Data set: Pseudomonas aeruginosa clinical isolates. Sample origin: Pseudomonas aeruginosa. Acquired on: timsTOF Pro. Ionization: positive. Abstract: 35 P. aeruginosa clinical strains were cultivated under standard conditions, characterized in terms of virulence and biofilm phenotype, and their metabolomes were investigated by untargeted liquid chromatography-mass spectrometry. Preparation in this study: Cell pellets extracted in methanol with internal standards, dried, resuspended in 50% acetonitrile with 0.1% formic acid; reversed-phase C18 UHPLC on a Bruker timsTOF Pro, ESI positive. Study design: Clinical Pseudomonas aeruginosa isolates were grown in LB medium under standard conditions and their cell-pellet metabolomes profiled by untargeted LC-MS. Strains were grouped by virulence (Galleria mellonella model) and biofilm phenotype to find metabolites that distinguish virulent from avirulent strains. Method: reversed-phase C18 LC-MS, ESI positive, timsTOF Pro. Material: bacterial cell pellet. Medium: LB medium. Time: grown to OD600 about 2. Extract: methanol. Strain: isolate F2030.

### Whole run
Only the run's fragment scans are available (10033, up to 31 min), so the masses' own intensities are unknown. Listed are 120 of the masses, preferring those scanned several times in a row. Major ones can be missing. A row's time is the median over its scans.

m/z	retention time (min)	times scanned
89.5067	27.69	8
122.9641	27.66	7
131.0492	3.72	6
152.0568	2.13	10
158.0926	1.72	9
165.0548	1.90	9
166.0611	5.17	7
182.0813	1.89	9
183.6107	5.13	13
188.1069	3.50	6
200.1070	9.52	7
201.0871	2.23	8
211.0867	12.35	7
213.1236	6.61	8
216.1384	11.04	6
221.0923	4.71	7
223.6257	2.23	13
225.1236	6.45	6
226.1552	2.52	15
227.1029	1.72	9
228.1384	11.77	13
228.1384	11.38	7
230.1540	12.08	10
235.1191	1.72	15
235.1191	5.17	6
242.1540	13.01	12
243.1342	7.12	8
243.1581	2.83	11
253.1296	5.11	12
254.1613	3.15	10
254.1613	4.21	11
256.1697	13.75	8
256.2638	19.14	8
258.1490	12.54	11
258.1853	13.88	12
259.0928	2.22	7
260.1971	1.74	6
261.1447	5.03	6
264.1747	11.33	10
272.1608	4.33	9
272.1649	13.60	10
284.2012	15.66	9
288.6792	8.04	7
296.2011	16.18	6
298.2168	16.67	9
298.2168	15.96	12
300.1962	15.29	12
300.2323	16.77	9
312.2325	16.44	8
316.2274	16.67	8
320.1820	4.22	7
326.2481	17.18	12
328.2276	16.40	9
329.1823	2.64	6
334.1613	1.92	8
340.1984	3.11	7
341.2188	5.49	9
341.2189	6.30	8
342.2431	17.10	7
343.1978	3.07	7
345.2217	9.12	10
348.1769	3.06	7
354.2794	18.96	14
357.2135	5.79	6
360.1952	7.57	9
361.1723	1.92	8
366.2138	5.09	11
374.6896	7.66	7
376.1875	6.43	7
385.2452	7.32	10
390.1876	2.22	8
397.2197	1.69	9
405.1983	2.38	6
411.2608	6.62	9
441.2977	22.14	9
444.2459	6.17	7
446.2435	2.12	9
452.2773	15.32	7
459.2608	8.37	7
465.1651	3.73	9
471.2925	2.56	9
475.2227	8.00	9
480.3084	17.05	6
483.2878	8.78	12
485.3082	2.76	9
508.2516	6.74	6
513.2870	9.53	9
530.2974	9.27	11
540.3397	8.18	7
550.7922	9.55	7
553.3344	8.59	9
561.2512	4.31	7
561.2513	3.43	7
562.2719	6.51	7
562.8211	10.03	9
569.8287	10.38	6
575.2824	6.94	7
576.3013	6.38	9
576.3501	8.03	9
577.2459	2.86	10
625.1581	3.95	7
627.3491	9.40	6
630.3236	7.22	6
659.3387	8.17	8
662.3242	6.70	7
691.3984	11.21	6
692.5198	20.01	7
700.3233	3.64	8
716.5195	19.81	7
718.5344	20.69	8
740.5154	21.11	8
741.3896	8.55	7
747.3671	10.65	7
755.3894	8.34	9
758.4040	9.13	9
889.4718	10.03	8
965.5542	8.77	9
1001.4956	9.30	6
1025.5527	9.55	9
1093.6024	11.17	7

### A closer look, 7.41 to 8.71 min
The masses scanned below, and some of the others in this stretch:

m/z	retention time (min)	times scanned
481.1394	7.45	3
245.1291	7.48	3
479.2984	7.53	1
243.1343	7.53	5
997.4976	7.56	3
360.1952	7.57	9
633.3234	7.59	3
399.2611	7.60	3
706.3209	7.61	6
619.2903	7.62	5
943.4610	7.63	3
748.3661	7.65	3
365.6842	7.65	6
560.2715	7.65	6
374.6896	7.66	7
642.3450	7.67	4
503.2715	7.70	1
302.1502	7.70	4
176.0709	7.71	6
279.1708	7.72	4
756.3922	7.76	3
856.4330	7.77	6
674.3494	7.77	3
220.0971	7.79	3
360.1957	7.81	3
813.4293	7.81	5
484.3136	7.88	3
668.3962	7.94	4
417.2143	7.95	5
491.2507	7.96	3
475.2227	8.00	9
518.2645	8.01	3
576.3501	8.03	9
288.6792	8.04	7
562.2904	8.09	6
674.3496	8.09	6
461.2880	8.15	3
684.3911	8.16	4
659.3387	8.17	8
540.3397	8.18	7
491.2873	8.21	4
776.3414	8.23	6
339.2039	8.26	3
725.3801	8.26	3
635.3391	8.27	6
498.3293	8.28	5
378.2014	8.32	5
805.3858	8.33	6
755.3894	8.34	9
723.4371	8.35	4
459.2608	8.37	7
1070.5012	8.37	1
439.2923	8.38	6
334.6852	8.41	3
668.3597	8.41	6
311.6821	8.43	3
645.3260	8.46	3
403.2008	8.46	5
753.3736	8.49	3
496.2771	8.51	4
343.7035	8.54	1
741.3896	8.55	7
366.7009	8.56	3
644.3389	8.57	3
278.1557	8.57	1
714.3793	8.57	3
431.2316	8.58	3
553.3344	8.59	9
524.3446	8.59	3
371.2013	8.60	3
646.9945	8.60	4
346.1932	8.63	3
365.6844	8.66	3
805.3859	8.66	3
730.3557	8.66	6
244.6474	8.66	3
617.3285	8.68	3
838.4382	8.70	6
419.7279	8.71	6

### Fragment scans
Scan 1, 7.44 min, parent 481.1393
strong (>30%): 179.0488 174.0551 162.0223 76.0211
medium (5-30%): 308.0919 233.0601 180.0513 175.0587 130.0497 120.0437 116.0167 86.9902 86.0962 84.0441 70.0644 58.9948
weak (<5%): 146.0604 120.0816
Ion C20H25N4O8S+, likely [M+H]+ of C20H24N4O8S; structure open. Confidence 0.97. Likely class: Carboxylic acids and derivatives.
Annotated peaks: 58.9948 C2H3S+ | 70.0644 C4H8N+ | 76.0211 C2H6NS+ | 84.0441 C4H6NO+ | 86.0962 C5H12N+ | 86.9902 C3H3OS+ | 116.0167 C4H6NOS+ | 120.0437 C7H6NO+ | 120.0816 C8H10N+ | 130.0497 C5H8NO3+ | 146.0604 C9H8NO+ | 162.0223 C5H8NO3S+ | 174.0551 C10H8NO2+

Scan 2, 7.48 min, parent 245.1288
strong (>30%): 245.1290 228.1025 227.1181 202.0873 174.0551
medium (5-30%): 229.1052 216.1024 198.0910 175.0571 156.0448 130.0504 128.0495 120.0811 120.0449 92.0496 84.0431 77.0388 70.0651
Ion C14H17N2O2+, likely [M+H]+ of C14H16N2O2; structure open. Confidence 0.78.
Annotated peaks: 70.0651 C4H8N+ | 77.0388 C6H5+ | 92.0496 C6H6N+ | 120.0449 C7H6NO+ | 120.0811 C8H10N+ | 128.0495 C9H6N+ | 156.0448 C10H6NO+ (loss of C4H11NO) | 174.0551 C10H8NO2+ (loss of C4H9N) | 198.0910 C13H12NO+ (loss of CH5NO) | 202.0873 C12H12NO2+ (loss of C2H5N) | 216.1024 C13H14NO2+ (loss of CH3N) | 227.1181 C14H15N2O+ (loss of H2O) | 228.1025 C14H14NO2+ (loss of NH3) | 245.1290 C14H17N2O2+ precursor

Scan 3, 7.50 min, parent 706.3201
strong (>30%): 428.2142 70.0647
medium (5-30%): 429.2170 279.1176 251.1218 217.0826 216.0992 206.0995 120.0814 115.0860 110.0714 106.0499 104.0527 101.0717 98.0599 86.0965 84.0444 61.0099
Ion C32H48N7O9S+, likely [M+H]+ of C32H47N7O9S; structure open. Confidence 0.92.
Annotated peaks: 61.0099 C2H5S+ | 70.0647 C4H8N+ | 84.0444 C4H6NO+ | 86.0965 C5H12N+ | 98.0599 C5H8NO+ | 101.0717 C4H9N2O+ | 104.0527 C4H10NS+ | 106.0499 C3H8NO3+ | 110.0714 C5H8N3+ | 115.0860 C5H11N2O+ | 120.0814 C8H10N+ | 216.0992 C9H10N7+ | 251.1218 C13H19N2OS+ | 279.1176 C22H15+ | 428.2142 C18H30N5O7+
Structure candidates for C32H47N7O9S [M+H]+, most likely first: CSCCC(N)C(=O)NC(Cc1ccccc1)C(=O)N1CCCC1C(=O)N1CCCC1C(=O)NC(CCC(N)=O)C(=O)NC(CO)C(=O)O (in silico) (22%) | not listed (78%)

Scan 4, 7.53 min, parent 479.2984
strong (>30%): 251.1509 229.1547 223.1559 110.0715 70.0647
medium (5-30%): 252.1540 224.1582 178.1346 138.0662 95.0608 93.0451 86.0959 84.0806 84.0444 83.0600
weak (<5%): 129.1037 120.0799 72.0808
The ion is C23H39N6O5+. Confidence 1.00. Likely class: Polypeptides.
Annotated peaks: 70.0647 C4H8N+ | 72.0808 C4H10N+ | 83.0600 C4H7N2+ | 84.0444 C4H6NO+ | 84.0806 C5H10N+ | 86.0959 C5H12N+ | 93.0451 C5H5N2+ | 95.0608 C5H7N2+ | 110.0715 C5H8N3+ | 120.0799 C8H10N+ | 138.0662 C6H8N3O+ | 178.1346 C10H16N3+ | 223.1559 C11H19N4O+ | 229.1547 C11H21N2O3+ | 251.1509 C12H19N4O2+

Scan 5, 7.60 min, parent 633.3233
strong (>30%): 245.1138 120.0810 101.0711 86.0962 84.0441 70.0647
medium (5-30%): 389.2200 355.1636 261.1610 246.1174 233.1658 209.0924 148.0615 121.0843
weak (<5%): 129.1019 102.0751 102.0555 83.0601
Ion C30H45N6O9+, likely [M+H]+ of C30H44N6O9; structure open. Confidence 0.99. Likely class: Polypeptides.
Annotated peaks: 70.0647 C4H8N+ | 83.0601 C4H7N2+ | 84.0441 C4H6NO+ | 86.0962 C5H12N+ | 101.0711 C4H9N2O+ | 102.0555 C4H8NO2+ | 120.0810 C8H10N+ | 129.1019 C6H13N2O+ | 209.0924 C10H13N2O3+ | 233.1658 C14H21N2O+ | 261.1610 C15H21N2O2+
Structure candidates for C30H44N6O9 [M+H]+, most likely first: CC(C)CC(NC(=O)C(N)Cc1ccccc1)C(=O)NC(CCC(N)=O)C(=O)N1CCCC1C(=O)NC(CCC(=O)O)C(=O)O (in silico) (19%) | not listed (81%)

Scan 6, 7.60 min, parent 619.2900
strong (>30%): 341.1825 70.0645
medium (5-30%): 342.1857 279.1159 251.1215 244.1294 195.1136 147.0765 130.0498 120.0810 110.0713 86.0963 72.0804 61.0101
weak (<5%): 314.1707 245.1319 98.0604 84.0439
Ion C29H43N6O7S+, likely [M+H]+ of C29H42N6O7S; structure open. Confidence 0.96. Likely class: Polypeptides.
Annotated peaks: 61.0101 C2H5S+ | 70.0645 C4H8N+ | 72.0804 C4H10N+ | 84.0439 C4H6NO+ | 86.0963 C5H12N+ | 98.0604 C5H8NO+ | 110.0713 C5H8N3+ | 120.0810 C8H10N+ | 130.0498 C5H8NO3+ | 147.0765 C5H11N2O3+ | 195.1136 C10H15N2O2+ | 244.1294 C10H18N3O4+ | 251.1215 C13H19N2OS+ | 314.1707 C14H24N3O5+ | 341.1825 C15H25N4O5+
Structure candidates for C29H42N6O7S [M+H]+, most likely first: CSCCC(N)C(=O)NC(Cc1ccccc1)C(=O)N1CCCC1C(=O)N1CCCC1C(=O)NC(CCC(N)=O)C(=O)O (in silico) (23%) | not listed (77%)

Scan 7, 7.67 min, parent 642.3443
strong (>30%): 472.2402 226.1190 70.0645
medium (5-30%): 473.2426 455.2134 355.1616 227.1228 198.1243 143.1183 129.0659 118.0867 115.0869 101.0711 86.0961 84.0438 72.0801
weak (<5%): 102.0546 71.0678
Ion C28H48N7O10+, likely [M+H]+ of C28H47N7O10; structure open. Confidence 0.97.
Annotated peaks: 70.0645 C4H8N+ | 72.0801 C4H10N+ | 84.0438 C4H6NO+ | 86.0961 C5H12N+ | 101.0711 C4H9N2O+ | 102.0546 C4H8NO2+ | 115.0869 C5H11N2O+ | 118.0867 C5H12NO2+ | 129.0659 C5H9N2O2+ | 143.1183 C7H15N2O+ | 198.1243 C9H16N3O2+ | 226.1190 C10H16N3O3+ | 355.1616 C15H23N4O6+ | 455.2134 C20H31N4O8+ | 472.2402 C20H34N5O8+

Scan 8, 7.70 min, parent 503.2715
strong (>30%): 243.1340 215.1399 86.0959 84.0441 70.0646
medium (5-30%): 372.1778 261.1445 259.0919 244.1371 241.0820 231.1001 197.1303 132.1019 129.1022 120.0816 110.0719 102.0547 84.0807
[M+H]+ of C22H38N4O9; a weak lead is CC(C)CC(N)C(=O)NC(CCC(=O)O)C(=O)NC(CCC(=O)O)C(=O)NC(CC(C)C)C(=O)O or something close to it. Confidence 0.52. Likely class: Polypeptides.
Annotated peaks: 70.0646 C4H8N+ | 84.0441 C4H6NO+ | 84.0807 C5H10N+ | 86.0959 C5H12N+ | 102.0547 C4H8NO2+ | 110.0719 C5H8N3+ | 120.0816 C8H10N+ | 129.1022 C6H13N2O+ | 132.1019 C6H14NO2+ | 215.1399 C10H19N2O3+ | 241.0820 C10H13N2O5+ | 243.1340 C11H19N2O4+ | 259.0919 C10H15N2O6+ | 261.1445 C11H21N2O5+
Structure candidates for C22H38N4O9 [M+H]+, most likely first: CC(C)CC(N)C(=O)NC(CCC(=O)O)C(=O)NC(CCC(=O)O)C(=O)NC(CC(C)C)C(=O)O (34%) | not listed (66%)

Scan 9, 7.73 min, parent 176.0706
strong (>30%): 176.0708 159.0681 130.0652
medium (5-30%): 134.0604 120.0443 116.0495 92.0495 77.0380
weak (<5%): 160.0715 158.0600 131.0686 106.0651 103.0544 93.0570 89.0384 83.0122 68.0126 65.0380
Ion C10H10NO2+, likely [M+H]+ of C10H9NO2; structure open. Confidence 0.96.
Annotated peaks: 65.0380 C5H5+ | 68.0126 C3H2NO+ | 77.0380 C6H5+ (loss of C4H5NO2) | 89.0384 C7H5+ (loss of C3H5NO2) | 92.0495 C6H6N+ (loss of C4H4O2) | 103.0544 C8H7+ (loss of C2H3NO2) | 106.0651 C7H8N+ (loss of C3H2O2) | 116.0495 C8H6N+ (loss of C2H4O2) | 120.0443 C7H6NO+ (loss of C3H4O) | 130.0652 C9H8N+ (loss of CH2O2) | 134.0604 C8H8NO+ (loss of C2H2O) | 159.0681 C10H9NO+• | 176.0708 C10H10NO2+ precursor
Structure candidates for C10H9NO2 [M+H]+, most likely first: 1-hydroxy-2-methylquinolin-4-one, Cc1cc(=O)c2ccccc2n1O (46%) | not listed (54%)

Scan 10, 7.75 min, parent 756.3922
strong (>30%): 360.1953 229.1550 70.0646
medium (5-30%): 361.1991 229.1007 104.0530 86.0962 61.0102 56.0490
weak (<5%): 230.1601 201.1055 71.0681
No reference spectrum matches. Formula: undetermined. Fragments with one fitting formula: 86.0962 C5H12N+, 70.0646 C4H8N+, 56.0490 C3H6N+.

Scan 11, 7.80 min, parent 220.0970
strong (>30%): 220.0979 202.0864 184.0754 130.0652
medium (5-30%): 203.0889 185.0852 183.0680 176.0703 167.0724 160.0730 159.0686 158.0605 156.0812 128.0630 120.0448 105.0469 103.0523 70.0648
Level 4: C12H14NO3+.
Annotated peaks: 70.0648 C4H8N+ | 120.0448 C7H6NO+ | 130.0652 C9H8N+ (loss of C3H6O3) | 156.0812 C11H10N+ (loss of CH2O2 + H2O) | 158.0605 C10H8NO+ (loss of C2H6O2) | 159.0686 C10H9NO+• | 167.0724 C12H9N+• | 176.0703 C10H10NO2+ (loss of C2H4O) | 183.0680 C12H9NO+• | 184.0754 C12H10NO+ (loss of 2 H2O) | 202.0864 C12H12NO2+ (loss of H2O) | 220.0979 C12H14NO3+ precursor

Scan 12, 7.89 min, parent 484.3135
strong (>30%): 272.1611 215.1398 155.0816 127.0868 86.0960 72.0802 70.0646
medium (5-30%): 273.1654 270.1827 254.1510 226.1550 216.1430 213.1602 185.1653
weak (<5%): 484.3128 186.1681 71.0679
Ion C23H42N5O6+, likely [M+H]+ of C23H41N5O6; structure open. Confidence 1.00. Likely class: Polypeptides.
Annotated peaks: 70.0646 C4H8N+ | 72.0802 C4H10N+ | 86.0960 C5H12N+ | 127.0868 C6H11N2O+ | 155.0816 C7H11N2O2+ | 185.1653 C10H21N2O+ | 213.1602 C11H21N2O2+ | 215.1398 C10H19N2O3+ | 226.1550 C11H20N3O2+ | 272.1611 C12H22N3O4+ | 484.3128 C23H42N5O6+ precursor
Structure candidates for C23H41N5O6 [M+H]+, most likely first: CC(C)CC(NC(=O)C(N)C(C)C)C(=O)NCC(=O)N1CCCC1C(=O)NC(C(=O)O)C(C)C (47%) | CCC(C)C(NC(=O)C(N)C(C)C)C(=O)NCC(=O)N1CCCC1C(=O)NC(C(=O)O)C(C)C (in silico) (4%) | CCC(C)C(N)C(=O)NC(C(=O)NCC(=O)N1CCCC1C(=O)NC(C(=O)O)C(C)C)C(C)C (in silico) (4%) | not listed (45%)

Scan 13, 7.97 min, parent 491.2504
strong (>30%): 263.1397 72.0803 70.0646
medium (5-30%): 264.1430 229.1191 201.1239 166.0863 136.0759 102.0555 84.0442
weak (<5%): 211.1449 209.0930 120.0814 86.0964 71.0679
The ion is C24H35N4O7+. Confidence 1.00. Likely class: Carboxylic acids and derivatives.
Annotated peaks: 70.0646 C4H8N+ | 72.0803 C4H10N+ | 84.0442 C4H6NO+ | 102.0555 C4H8NO2+ | 120.0814 C8H10N+ | 136.0759 C8H10NO+ | 166.0863 C9H12NO2+ | 201.1239 C9H17N2O3+ | 211.1449 C11H19N2O2+ | 229.1191 C10H17N2O4+ | 263.1397 C14H19N2O3+

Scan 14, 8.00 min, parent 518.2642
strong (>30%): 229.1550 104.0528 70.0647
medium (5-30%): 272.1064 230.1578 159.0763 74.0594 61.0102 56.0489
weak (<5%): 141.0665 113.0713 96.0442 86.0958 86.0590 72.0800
The ion is C22H40N5O7S+. Confidence 0.99.
Annotated peaks: 56.0489 C3H6N+ | 61.0102 C2H5S+ | 70.0647 C4H8N+ | 74.0594 C3H8NO+ | 86.0958 C5H12N+ | 104.0528 C4H10NS+ | 113.0713 C5H9N2O+ | 141.0665 C6H9N2O2+ | 159.0763 C6H11N2O3+ | 229.1550 C11H21N2O3+

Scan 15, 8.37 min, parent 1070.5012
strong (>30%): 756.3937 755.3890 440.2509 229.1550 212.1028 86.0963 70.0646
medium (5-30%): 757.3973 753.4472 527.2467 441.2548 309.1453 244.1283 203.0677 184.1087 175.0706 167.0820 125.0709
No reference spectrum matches. Formula: undetermined. Fragments with one fitting formula: 167.0820 C8H11N2O2+, 125.0709 C6H9N2O+, 86.0963 C5H12N+, 70.0646 C4H8N+.

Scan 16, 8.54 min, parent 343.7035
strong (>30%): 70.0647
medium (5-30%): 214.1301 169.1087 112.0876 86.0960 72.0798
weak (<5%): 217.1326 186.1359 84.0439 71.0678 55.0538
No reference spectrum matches. Formula: undetermined. Fragments with one fitting formula: 86.0960 C5H12N+, 70.0647 C4H8N+.

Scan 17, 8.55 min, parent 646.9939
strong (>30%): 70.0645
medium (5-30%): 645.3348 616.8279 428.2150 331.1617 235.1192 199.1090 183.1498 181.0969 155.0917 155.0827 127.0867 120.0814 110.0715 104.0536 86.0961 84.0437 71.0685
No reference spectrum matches. Formula: undetermined. Fragments with one fitting formula: 127.0867 C6H11N2O+, 120.0814 C8H10N+, 110.0715 C5H8N3+, 86.0961 C5H12N+.

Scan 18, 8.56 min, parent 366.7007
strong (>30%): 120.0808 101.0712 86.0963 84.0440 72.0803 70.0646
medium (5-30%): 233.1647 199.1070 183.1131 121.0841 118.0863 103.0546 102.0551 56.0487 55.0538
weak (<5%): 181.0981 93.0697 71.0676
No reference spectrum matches. Formula: undetermined. Fragments with one fitting formula: 120.0808 C8H10N+, 118.0863 C5H12NO2+, 103.0546 C8H7+, 102.0551 C4H8NO2+, 101.0712 C4H9N2O+, 86.0963 C5H12N+, 84.0440 C4H6NO+, 72.0803 C4H10N+, 70.0646 C4H8N+, 55.0538 C4H7+.

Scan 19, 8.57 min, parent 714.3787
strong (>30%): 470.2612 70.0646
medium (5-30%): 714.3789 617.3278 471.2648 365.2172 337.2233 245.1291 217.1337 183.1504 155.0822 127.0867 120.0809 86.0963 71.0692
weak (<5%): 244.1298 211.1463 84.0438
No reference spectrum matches. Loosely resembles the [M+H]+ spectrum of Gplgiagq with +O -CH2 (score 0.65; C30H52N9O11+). Formula: undetermined. Fragments with one fitting formula: 155.0822 C7H11N2O2+, 127.0867 C6H11N2O+, 120.0809 C8H10N+, 86.0963 C5H12N+, 70.0646 C4H8N+.

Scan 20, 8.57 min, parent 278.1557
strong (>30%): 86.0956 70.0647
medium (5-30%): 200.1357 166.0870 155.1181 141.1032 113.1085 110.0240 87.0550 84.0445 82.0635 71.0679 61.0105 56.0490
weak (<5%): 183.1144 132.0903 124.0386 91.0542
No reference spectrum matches. Formula: undetermined. Fragments with one fitting formula: 84.0445 C4H6NO+, 70.0647 C4H8N+, 56.0490 C3H6N+.

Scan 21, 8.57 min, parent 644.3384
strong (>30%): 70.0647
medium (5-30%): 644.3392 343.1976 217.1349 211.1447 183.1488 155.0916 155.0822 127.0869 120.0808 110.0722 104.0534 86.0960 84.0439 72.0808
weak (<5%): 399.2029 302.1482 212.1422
Ion C31H46N7O8+, likely [M+H]+ of C31H45N7O8; structure open. A better scan would help confirm this. Confidence 0.74.
Annotated peaks: 70.0647 C4H8N+ | 72.0808 C4H10N+ | 84.0439 C4H6NO+ | 86.0960 C5H12N+ | 110.0722 C5H8N3+ | 120.0808 C8H10N+ | 127.0869 C6H11N2O+ | 155.0822 C7H11N2O2+ | 183.1488 C10H19N2O+ | 211.1447 C11H19N2O2+ | 343.1976 C15H27N4O5+ | 644.3392 C31H46N7O8+ precursor

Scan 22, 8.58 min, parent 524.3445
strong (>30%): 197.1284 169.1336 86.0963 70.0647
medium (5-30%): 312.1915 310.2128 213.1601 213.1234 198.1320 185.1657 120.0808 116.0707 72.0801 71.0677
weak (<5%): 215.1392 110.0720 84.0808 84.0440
[M+H]+ of C26H45N5O6; a weak lead is CC(C)CC(NC(=O)C(N)C(C)C)C(=O)N1CCCC1C(=O)NC(C(=O)N1CCCC1C(=O)O)C(C)C or something close to it. Confidence 0.59.
Annotated peaks: 70.0647 C4H8N+ | 72.0801 C4H10N+ | 86.0963 C5H12N+ | 110.0720 C5H8N3+ | 116.0707 C5H10NO2+ | 120.0808 C8H10N+ | 169.1336 C9H17N2O+ | 185.1657 C10H21N2O+ | 197.1284 C10H17N2O2+ | 213.1234 C10H17N2O3+ | 213.1601 C11H21N2O2+ | 215.1392 C10H19N2O3+ | 310.2128 C16H28N3O3+ | 312.1915 C15H26N3O4+

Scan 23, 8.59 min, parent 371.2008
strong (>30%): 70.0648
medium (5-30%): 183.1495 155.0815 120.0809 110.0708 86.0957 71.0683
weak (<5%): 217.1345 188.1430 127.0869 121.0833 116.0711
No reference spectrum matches. Formula: undetermined. Fragments with one fitting formula: 155.0815 C7H11N2O2+, 120.0809 C8H10N+, 110.0708 C5H8N3+, 70.0648 C4H8N+.

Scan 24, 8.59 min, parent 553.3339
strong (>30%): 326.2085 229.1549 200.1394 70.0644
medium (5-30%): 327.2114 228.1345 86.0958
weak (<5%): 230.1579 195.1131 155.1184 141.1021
[M+H]+ of C26H44N6O7; a weak lead is CCC(C)C(NC(=O)C(N)CC(N)=O)C(=O)N1CCCC1C(=O)N1CCCC1C(=O)NC(CC(C)C)C(=O)O or something close to it. Confidence 0.53. Likely class: Polypeptides.
Annotated peaks: 70.0644 C4H8N+ | 86.0958 C5H12N+ | 200.1394 C9H18N3O2+ | 228.1345 C10H18N3O3+ | 229.1549 C11H21N2O3+ | 326.2085 C16H28N3O4+

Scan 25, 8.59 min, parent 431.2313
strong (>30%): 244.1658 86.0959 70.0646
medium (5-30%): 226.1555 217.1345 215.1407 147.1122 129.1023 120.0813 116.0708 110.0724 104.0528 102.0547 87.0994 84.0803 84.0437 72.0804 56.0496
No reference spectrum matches. Formula candidates: C19H33N6NaO2P+ 0.10. Fragments with one fitting formula: 147.1122 C6H15N2O2+, 129.1023 C6H13N2O+, 120.0813 C8H10N+, 116.0708 C5H10NO2+, 102.0547 C4H8NO2+, 86.0959 C5H12N+, 84.0803 C5H10N+, 72.0804 C4H10N+, 70.0646 C4H8N+, 56.0496 C3H6N+.

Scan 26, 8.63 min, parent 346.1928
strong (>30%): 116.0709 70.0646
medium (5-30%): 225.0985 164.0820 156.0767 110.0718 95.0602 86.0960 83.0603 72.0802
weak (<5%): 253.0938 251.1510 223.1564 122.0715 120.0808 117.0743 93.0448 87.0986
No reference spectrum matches. Formula candidates: C19H25FN3O2+ 0.31. Fragments with one fitting formula: 116.0709 C5H10NO2+, 95.0602 C5H7N2+, 86.0960 C5H12N+, 83.0603 C4H7N2+, 72.0802 C4H10N+, 70.0646 C4H8N+.

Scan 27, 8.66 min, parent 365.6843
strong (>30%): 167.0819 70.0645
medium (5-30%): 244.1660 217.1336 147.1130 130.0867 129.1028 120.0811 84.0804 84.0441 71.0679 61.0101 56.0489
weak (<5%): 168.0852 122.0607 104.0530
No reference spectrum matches. Formula: undetermined. Fragments with one fitting formula: 147.1130 C6H15N2O2+, 130.0867 C6H12NO2+, 129.1028 C6H13N2O+, 120.0811 C8H10N+, 84.0804 C5H10N+, 84.0441 C4H6NO+, 70.0645 C4H8N+, 56.0489 C3H6N+.

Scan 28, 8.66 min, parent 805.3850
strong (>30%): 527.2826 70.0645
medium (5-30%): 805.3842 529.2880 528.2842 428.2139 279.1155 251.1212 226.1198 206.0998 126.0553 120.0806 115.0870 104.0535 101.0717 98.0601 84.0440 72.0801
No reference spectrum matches. Formula: undetermined. Fragments with one fitting formula: 126.0553 C6H8NO2+, 120.0806 C8H10N+, 115.0870 C5H11N2O+, 98.0601 C5H8NO+, 84.0440 C4H6NO+.

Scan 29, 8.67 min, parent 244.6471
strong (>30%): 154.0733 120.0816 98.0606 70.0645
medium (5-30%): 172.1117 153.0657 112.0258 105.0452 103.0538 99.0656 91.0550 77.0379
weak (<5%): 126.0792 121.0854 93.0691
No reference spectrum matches. Formula: undetermined.

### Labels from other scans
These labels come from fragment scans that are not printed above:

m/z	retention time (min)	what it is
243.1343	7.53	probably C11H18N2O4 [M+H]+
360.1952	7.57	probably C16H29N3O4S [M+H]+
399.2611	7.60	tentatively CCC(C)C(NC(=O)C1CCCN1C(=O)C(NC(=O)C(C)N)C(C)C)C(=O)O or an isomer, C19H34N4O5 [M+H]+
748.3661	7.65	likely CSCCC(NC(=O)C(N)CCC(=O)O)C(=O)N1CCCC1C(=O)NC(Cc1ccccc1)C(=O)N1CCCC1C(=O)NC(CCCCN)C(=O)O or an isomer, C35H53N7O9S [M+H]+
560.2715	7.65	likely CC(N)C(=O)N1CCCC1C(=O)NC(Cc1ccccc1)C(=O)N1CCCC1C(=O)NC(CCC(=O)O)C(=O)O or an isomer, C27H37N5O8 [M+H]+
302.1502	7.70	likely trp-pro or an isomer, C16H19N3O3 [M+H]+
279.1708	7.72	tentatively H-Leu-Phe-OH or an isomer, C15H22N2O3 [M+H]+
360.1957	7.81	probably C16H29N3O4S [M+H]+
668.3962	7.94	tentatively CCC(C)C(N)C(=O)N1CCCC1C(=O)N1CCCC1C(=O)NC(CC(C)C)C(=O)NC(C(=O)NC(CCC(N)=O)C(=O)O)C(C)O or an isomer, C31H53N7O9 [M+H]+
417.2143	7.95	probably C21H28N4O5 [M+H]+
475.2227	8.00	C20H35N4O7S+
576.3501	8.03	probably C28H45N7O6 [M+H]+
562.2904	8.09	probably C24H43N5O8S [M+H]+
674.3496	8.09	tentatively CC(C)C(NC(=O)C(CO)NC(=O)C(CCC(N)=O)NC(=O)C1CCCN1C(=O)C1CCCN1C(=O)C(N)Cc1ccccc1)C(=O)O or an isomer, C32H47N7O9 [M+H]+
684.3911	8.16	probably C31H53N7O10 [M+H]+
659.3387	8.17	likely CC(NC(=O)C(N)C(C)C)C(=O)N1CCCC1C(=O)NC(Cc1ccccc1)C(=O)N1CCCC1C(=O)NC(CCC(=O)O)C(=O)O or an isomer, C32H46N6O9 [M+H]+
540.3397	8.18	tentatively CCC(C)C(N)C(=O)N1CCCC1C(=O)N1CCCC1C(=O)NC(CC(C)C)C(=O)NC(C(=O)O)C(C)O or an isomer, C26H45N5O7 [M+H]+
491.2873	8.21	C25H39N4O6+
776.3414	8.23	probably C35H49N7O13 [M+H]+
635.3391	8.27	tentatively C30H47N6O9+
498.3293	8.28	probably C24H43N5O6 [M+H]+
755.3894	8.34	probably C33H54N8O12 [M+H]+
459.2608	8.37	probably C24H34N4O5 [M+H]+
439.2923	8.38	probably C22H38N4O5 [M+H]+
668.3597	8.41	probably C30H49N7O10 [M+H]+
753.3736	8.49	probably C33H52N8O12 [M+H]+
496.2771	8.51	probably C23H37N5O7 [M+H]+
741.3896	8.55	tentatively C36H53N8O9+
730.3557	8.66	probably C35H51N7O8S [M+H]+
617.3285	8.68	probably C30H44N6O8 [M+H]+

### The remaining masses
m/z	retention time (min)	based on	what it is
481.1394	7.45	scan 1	probably C20H24N4O8S [M+H]+
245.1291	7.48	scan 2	probably C14H16N2O2 [M+H]+
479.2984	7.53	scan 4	C23H39N6O5+
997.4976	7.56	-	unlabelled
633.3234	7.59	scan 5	probably C30H44N6O9 [M+H]+
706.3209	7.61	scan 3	probably C32H47N7O9S [M+H]+
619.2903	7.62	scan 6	probably C29H42N6O7S [M+H]+
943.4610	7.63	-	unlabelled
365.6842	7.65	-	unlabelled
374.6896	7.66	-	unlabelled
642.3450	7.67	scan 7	probably C28H47N7O10 [M+H]+
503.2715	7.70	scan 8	tentatively CC(C)CC(N)C(=O)NC(CCC(=O)O)C(=O)NC(CCC(=O)O)C(=O)NC(CC(C)C)C(=O)O or an isomer, C22H38N4O9 [M+H]+
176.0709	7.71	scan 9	probably C10H9NO2 [M+H]+
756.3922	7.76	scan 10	unlabelled
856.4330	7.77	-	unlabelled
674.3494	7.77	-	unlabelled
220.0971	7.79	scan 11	C12H14NO3+
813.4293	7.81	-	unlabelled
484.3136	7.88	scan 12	probably C23H41N5O6 [M+H]+
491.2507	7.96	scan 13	C24H35N4O7+
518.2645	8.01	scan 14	C22H40N5O7S+
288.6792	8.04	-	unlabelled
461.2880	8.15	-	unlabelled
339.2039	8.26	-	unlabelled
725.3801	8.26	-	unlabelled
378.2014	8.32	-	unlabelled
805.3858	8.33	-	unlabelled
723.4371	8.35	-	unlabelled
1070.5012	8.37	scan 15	unlabelled
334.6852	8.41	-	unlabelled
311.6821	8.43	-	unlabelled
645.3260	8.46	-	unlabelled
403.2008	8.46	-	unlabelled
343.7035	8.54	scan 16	unlabelled
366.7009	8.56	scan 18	unlabelled
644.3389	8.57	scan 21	probably C31H45N7O8 [M+H]+
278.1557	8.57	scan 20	unlabelled
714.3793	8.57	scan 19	unlabelled
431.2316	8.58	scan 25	unlabelled
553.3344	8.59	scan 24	tentatively CCC(C)C(NC(=O)C(N)CC(N)=O)C(=O)N1CCCC1C(=O)N1CCCC1C(=O)NC(CC(C)C)C(=O)O or an isomer, C26H44N6O7 [M+H]+
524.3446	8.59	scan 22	tentatively CC(C)CC(NC(=O)C(N)C(C)C)C(=O)N1CCCC1C(=O)NC(C(=O)N1CCCC1C(=O)O)C(C)C or an isomer, C26H45N5O6 [M+H]+
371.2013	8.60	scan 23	unlabelled
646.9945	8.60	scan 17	unlabelled
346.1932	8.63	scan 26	unlabelled
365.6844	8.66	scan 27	unlabelled
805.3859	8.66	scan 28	unlabelled
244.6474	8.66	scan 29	unlabelled
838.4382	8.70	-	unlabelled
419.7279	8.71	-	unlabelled